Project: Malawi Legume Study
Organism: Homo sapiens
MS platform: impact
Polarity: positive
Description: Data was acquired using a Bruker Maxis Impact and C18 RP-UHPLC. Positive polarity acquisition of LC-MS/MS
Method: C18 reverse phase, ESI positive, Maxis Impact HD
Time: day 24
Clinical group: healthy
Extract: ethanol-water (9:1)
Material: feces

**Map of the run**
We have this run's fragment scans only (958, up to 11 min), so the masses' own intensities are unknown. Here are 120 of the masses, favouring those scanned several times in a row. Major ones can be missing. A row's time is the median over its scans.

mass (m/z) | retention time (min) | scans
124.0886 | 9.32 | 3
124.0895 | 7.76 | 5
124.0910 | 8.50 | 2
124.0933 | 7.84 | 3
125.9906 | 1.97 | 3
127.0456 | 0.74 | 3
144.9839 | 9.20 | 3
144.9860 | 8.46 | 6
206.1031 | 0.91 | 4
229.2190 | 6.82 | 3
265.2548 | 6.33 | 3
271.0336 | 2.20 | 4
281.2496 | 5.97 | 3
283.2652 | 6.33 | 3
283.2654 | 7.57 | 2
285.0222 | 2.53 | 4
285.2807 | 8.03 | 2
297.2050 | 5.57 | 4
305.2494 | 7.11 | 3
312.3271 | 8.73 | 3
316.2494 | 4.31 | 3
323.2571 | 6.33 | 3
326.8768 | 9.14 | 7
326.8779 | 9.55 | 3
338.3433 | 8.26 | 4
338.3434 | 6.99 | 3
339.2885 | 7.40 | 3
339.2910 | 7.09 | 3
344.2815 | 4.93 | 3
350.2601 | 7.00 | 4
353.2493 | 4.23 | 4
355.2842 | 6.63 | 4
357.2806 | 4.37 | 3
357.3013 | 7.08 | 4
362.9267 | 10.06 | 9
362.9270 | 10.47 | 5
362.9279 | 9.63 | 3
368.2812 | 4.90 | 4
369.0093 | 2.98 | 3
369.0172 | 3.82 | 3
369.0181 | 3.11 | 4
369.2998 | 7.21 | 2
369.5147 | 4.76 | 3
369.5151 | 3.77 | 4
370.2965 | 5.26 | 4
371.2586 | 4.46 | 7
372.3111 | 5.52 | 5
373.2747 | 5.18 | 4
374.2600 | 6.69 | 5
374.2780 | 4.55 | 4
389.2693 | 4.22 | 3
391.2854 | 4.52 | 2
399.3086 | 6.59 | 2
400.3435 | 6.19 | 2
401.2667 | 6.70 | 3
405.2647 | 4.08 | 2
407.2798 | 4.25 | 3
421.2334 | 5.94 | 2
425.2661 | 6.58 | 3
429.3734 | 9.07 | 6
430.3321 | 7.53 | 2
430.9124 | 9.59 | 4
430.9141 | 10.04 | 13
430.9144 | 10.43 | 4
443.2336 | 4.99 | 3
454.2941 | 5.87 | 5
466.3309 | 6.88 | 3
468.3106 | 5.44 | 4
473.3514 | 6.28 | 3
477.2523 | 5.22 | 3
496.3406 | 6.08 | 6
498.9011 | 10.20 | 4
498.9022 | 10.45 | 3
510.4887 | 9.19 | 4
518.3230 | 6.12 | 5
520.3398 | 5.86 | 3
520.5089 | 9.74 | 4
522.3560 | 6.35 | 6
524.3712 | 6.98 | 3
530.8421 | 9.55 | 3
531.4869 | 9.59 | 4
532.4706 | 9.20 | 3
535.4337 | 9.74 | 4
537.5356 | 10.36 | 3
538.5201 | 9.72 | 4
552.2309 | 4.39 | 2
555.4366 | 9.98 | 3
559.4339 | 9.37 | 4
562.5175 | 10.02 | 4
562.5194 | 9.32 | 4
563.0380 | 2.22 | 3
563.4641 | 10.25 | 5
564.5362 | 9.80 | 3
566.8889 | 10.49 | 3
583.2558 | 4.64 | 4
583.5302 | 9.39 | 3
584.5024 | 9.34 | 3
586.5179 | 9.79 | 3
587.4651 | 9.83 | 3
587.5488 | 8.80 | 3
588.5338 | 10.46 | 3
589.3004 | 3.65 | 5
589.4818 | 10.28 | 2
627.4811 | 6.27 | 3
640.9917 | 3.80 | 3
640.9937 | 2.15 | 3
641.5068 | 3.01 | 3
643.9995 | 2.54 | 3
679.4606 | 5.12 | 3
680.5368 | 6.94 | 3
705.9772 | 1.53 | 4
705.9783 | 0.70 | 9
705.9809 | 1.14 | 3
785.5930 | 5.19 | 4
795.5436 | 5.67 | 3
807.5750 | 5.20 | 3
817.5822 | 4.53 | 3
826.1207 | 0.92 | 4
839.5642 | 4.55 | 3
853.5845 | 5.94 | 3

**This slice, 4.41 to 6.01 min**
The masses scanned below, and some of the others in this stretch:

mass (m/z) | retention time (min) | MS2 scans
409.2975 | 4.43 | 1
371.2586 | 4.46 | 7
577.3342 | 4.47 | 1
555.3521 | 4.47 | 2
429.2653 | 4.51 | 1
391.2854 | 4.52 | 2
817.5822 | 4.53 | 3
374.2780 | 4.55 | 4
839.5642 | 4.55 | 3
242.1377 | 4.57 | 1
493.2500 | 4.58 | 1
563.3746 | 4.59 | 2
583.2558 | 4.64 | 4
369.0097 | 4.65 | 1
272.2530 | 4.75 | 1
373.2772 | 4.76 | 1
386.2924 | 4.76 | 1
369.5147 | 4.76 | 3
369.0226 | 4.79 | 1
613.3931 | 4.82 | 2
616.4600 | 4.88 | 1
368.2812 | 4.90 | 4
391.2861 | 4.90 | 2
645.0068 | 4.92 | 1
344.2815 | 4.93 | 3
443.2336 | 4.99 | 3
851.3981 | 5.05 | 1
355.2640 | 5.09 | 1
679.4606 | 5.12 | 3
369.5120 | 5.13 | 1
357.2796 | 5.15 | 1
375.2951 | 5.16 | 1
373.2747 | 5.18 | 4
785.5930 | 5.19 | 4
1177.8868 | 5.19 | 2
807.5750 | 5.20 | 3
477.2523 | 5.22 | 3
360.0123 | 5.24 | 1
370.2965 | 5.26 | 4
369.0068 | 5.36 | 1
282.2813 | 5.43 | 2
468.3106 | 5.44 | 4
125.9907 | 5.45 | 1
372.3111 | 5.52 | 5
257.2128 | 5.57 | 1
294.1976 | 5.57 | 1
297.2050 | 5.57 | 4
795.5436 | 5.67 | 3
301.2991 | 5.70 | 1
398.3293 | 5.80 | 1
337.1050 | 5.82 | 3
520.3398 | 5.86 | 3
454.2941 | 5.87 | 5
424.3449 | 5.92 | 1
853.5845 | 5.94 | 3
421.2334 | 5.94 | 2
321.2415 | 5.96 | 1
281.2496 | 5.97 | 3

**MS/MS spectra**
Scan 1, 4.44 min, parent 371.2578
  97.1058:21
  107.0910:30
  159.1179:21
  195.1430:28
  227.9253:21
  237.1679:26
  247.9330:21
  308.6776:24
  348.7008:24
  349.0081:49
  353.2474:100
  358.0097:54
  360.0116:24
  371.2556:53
Tentative composition C24H35O3+. Much of the strong signal is not assigned to this ion.

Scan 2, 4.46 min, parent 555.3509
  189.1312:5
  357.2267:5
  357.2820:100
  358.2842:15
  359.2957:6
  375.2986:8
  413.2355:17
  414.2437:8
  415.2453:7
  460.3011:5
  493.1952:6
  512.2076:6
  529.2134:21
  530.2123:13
Tentative composition C30H51O9+. A better scan would help confirm this.

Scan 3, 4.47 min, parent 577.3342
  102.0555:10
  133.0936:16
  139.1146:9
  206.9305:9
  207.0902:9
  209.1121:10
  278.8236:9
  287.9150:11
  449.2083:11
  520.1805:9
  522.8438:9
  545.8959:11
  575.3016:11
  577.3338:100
Tentative composition C30H50NaO9+. Another ion of the same compound would help confirm this.

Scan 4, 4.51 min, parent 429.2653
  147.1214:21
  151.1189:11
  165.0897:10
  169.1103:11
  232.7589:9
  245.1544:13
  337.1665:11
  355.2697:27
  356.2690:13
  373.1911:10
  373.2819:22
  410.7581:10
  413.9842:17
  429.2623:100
Tentative composition C24H38NaO5+. A better scan would help confirm this. Much of the strong signal is not assigned to this ion.

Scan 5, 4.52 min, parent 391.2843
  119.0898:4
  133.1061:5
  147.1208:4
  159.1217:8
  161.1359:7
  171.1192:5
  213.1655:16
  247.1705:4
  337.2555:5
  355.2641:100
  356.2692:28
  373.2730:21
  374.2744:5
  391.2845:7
Ion formula C24H39O4+; adduct and structure open. A better scan would help confirm this. Estimated probability 0.98.
Peak assignments:
- 213.1655 C16H21+
- 247.1705 C16H23O2+
- 337.2555 C24H33O+ (loss of 3 H2O)
- 355.2641 C24H35O2+ (loss of 2 H2O)
- 373.2730 C24H37O3+ (loss of H2O)
- 391.2845 C24H39O4+ (precursor)

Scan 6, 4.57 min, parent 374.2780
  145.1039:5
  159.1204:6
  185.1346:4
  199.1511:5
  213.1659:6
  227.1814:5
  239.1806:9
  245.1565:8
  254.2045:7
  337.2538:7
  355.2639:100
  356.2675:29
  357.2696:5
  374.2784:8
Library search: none. Ranked ion formulas (unconfirmed): C22H36N3O2+ 0.62. The first would be C22H35N3O2 as [M+H]+. Assuming C22H36N3O2+: peaks explained: 239.1806 C18H23+, 227.1814 C17H23+.

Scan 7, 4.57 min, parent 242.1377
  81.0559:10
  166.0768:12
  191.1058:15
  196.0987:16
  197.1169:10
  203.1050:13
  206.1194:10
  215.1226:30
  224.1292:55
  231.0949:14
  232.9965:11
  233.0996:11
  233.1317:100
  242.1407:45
Tentative composition C12H20NO4+. A better scan would help confirm this. Much of the strong signal is not assigned to this ion.

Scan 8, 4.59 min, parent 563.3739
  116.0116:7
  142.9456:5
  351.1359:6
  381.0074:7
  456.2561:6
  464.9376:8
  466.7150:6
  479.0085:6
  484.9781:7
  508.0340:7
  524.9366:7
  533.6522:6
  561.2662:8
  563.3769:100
Tentative composition C27H56NaO10+. Another ion of the same compound would help confirm this.

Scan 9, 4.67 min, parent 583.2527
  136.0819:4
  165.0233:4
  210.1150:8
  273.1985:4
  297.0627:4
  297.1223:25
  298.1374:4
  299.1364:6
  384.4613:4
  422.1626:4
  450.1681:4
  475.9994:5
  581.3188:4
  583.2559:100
Tentative composition C33H35N4O6+. A better scan would help confirm this.

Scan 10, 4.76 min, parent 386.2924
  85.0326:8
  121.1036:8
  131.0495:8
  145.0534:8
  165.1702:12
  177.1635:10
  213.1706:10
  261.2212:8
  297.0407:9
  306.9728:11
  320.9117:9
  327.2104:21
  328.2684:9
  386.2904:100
Ion formula C21H40NO5+; adduct and structure open. A better scan would help confirm this.

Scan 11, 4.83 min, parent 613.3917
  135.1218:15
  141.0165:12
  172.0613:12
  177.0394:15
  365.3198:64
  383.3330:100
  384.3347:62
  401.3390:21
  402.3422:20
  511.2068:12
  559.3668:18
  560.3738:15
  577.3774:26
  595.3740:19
Tentative composition C33H57O10+. A better scan would help confirm this.

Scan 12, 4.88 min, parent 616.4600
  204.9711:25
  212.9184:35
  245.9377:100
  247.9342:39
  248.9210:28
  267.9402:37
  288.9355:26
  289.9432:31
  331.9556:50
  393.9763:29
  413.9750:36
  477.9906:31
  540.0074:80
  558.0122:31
Tentative composition C30H66NO11+. A better scan would help confirm this. Much of the strong signal is not assigned to this ion.

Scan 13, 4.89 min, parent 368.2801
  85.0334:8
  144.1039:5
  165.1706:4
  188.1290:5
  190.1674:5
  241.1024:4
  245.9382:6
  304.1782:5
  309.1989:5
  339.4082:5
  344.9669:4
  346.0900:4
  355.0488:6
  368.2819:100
Ion formula C21H38NO4+; adduct and structure open. A better scan would help confirm this.

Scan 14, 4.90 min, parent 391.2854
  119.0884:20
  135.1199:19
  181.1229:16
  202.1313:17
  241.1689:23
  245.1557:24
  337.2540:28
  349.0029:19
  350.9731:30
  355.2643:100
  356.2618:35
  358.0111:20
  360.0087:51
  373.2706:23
Ion C24H39O4+, likely [M+H]+ of C24H38O4; structure open. Much of the strong signal is not assigned to this ion.

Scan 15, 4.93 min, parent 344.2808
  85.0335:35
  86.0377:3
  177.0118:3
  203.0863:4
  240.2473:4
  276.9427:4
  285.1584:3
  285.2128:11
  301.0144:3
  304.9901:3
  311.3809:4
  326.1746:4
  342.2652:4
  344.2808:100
Tentative composition C19H38NO4+.

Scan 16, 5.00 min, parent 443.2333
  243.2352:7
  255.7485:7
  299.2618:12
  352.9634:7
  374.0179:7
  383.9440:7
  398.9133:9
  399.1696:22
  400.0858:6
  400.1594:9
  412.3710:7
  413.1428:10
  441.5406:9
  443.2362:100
Tentative composition C28H31N2O3+.

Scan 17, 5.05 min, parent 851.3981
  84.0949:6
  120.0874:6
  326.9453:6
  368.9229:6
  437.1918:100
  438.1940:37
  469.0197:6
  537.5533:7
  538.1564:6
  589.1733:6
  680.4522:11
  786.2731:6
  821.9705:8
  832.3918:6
Tentative composition C48H60NaO12+. A better scan would help confirm this. Estimated probability 0.77.
Peak assignments:
- 589.1733 C32H29O11+

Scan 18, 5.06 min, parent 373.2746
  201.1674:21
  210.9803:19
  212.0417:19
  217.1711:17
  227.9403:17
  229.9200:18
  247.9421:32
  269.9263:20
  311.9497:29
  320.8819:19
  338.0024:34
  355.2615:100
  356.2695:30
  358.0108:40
Tentative composition C24H37O3+. Much of the strong signal is not assigned to this ion.

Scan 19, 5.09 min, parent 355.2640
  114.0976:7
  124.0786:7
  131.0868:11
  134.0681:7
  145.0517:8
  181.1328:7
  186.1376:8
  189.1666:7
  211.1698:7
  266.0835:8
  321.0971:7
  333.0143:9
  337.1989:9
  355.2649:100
Tentative composition C24H35O2+.

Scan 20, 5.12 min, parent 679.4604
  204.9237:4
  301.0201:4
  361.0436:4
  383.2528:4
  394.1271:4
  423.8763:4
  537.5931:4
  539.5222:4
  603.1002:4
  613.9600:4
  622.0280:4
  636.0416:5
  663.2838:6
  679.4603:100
Tentative composition C33H68NaO12+. Another ion of the same compound would help confirm this.

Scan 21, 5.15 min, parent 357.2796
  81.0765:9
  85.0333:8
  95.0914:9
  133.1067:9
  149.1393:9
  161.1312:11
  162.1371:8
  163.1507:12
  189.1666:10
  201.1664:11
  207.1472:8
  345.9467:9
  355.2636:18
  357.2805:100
Tentative composition C24H37O2+.

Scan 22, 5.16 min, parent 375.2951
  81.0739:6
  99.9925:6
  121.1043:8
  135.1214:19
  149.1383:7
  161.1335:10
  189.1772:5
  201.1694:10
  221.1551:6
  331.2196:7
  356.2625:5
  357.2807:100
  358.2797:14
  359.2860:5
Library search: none. Ranked ion formulas (unconfirmed): C21H43O3S+ 0.10.

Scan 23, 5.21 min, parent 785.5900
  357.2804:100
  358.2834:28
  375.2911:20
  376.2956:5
Ion formula C48H81O8+; adduct and structure open. A better scan would help confirm this. Estimated probability 0.98.
Peak assignments:
- 357.2804 C24H37O2+
- 375.2911 C24H39O3+

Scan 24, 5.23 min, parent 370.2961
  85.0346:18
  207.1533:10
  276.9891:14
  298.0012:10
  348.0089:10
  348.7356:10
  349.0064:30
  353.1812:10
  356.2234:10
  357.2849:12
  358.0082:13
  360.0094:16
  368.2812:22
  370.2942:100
Tentative composition C21H40NO4+. A better scan would help confirm this.

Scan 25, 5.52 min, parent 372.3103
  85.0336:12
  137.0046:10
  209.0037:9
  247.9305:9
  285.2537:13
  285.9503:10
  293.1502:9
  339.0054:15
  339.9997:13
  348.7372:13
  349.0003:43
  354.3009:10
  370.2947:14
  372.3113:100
Tentative composition C21H42NO4+.

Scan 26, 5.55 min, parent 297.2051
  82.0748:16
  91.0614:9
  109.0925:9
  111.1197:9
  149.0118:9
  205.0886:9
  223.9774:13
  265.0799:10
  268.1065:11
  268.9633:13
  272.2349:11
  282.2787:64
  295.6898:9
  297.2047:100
Ion formula C15H30NaO4+; adduct and structure open. Another ion of the same compound would help confirm this.

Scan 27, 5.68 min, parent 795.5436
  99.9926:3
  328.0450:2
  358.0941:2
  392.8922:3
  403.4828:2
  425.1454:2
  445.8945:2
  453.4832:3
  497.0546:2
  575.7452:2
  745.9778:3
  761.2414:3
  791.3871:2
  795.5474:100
Ion formula C39H80NaO14+; adduct and structure open. Another ion of the same compound would help confirm this.

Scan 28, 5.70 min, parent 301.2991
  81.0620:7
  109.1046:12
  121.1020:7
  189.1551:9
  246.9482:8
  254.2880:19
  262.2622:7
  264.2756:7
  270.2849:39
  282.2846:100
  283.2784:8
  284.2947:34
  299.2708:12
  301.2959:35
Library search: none. Formula: undetermined.

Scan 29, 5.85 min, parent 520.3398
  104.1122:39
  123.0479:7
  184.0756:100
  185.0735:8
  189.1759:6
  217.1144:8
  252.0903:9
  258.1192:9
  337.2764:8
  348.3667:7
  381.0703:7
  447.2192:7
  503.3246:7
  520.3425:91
A weak lead: LPC 18:2, C26H50NO7P, [M+H]+. Estimated probability 0.66.
Peak assignments:
- 184.0756 C12H10NO+
- 520.3425 C26H51NO7P+ (precursor)

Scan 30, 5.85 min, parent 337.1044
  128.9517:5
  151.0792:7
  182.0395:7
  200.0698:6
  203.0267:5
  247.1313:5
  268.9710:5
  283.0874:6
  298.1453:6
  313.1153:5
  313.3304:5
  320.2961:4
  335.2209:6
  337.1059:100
Ion formula C18H18NaO5+; adduct and structure open. Another ion of the same compound would help confirm this.

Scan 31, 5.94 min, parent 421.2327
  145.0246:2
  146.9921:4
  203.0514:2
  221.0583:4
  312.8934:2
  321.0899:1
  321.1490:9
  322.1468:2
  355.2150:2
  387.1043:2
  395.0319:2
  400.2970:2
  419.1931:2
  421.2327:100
Tentative composition C18H39NaO7P+.

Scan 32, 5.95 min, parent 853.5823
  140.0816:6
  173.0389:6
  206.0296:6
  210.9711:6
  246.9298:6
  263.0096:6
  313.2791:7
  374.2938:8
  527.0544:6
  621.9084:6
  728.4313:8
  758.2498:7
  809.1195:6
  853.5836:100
Tentative composition C42H86NaO15+. Another ion of the same compound would help confirm this.

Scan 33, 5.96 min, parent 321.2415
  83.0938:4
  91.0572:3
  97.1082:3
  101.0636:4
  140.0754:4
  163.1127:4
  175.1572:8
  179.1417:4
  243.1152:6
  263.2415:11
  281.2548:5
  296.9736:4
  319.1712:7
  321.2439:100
Tentative composition C20H33O3+. A better scan would help confirm this.

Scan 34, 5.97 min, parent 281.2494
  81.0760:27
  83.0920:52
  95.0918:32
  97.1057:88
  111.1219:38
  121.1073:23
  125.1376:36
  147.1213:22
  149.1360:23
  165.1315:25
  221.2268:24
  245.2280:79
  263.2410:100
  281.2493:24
Ion formula C18H33O2+; adduct and structure open. A better scan would help confirm this. Much of the strong signal is not assigned to this ion.

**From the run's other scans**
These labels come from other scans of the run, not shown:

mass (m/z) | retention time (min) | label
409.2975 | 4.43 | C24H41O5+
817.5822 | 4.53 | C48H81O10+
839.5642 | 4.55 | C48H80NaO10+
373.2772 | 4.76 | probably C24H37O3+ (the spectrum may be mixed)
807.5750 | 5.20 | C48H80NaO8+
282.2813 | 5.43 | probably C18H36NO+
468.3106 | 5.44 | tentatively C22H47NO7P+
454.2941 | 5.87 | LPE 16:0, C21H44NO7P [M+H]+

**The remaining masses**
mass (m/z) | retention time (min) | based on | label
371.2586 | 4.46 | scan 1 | tentatively C24H35O3+ (the spectrum may be mixed)
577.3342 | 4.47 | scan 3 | tentatively C30H50NaO9+
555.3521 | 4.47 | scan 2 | tentatively C30H51O9+
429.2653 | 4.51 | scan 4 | tentatively C24H38NaO5+ (the spectrum may be mixed)
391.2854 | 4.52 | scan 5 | probably C24H39O4+
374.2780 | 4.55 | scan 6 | no label
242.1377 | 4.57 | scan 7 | tentatively C12H20NO4+ (the spectrum may be mixed)
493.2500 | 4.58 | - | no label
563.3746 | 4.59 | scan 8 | tentatively C27H56NaO10+
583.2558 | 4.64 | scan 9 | tentatively C33H35N4O6+
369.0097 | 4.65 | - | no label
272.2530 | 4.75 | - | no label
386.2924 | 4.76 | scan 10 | probably C21H40NO5+
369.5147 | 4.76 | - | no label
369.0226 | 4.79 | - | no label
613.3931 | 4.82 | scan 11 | tentatively C33H57O10+
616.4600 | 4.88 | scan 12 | tentatively C30H66NO11+ (the spectrum may be mixed)
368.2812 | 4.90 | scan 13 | probably C21H38NO4+
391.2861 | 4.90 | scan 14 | probably C24H38O4 [M+H]+ (the spectrum may be mixed)
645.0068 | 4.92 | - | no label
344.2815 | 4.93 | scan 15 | tentatively C19H38NO4+
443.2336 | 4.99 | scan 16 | tentatively C28H31N2O3+
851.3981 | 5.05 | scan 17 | tentatively C48H60NaO12+
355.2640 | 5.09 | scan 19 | tentatively C24H35O2+
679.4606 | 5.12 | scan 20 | tentatively C33H68NaO12+
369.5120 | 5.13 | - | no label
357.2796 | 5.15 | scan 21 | tentatively C24H37O2+
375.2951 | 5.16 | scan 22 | no label
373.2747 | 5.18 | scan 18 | tentatively C24H37O3+ (the spectrum may be mixed)
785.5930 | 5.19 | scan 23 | probably C48H81O8+
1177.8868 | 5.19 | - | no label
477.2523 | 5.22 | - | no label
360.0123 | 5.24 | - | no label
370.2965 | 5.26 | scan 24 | tentatively C21H40NO4+
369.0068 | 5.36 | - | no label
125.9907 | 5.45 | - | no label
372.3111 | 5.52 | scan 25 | tentatively C21H42NO4+
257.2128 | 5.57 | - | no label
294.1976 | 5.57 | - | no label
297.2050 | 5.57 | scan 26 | probably C15H30NaO4+
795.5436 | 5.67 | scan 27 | probably C39H80NaO14+
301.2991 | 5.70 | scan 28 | no label
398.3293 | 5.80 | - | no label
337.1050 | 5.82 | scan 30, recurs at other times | probably C18H18NaO5+ (perhaps background, or a peak's tail)
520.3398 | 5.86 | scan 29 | tentatively LPC 18:2, C26H50NO7P [M+H]+
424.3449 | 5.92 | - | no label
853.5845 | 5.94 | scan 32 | tentatively C42H86NaO15+
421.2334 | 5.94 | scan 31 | tentatively C18H39NaO7P+
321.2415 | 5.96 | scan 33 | tentatively C20H33O3+
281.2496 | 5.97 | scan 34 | probably C18H33O2+ (the spectrum may be mixed)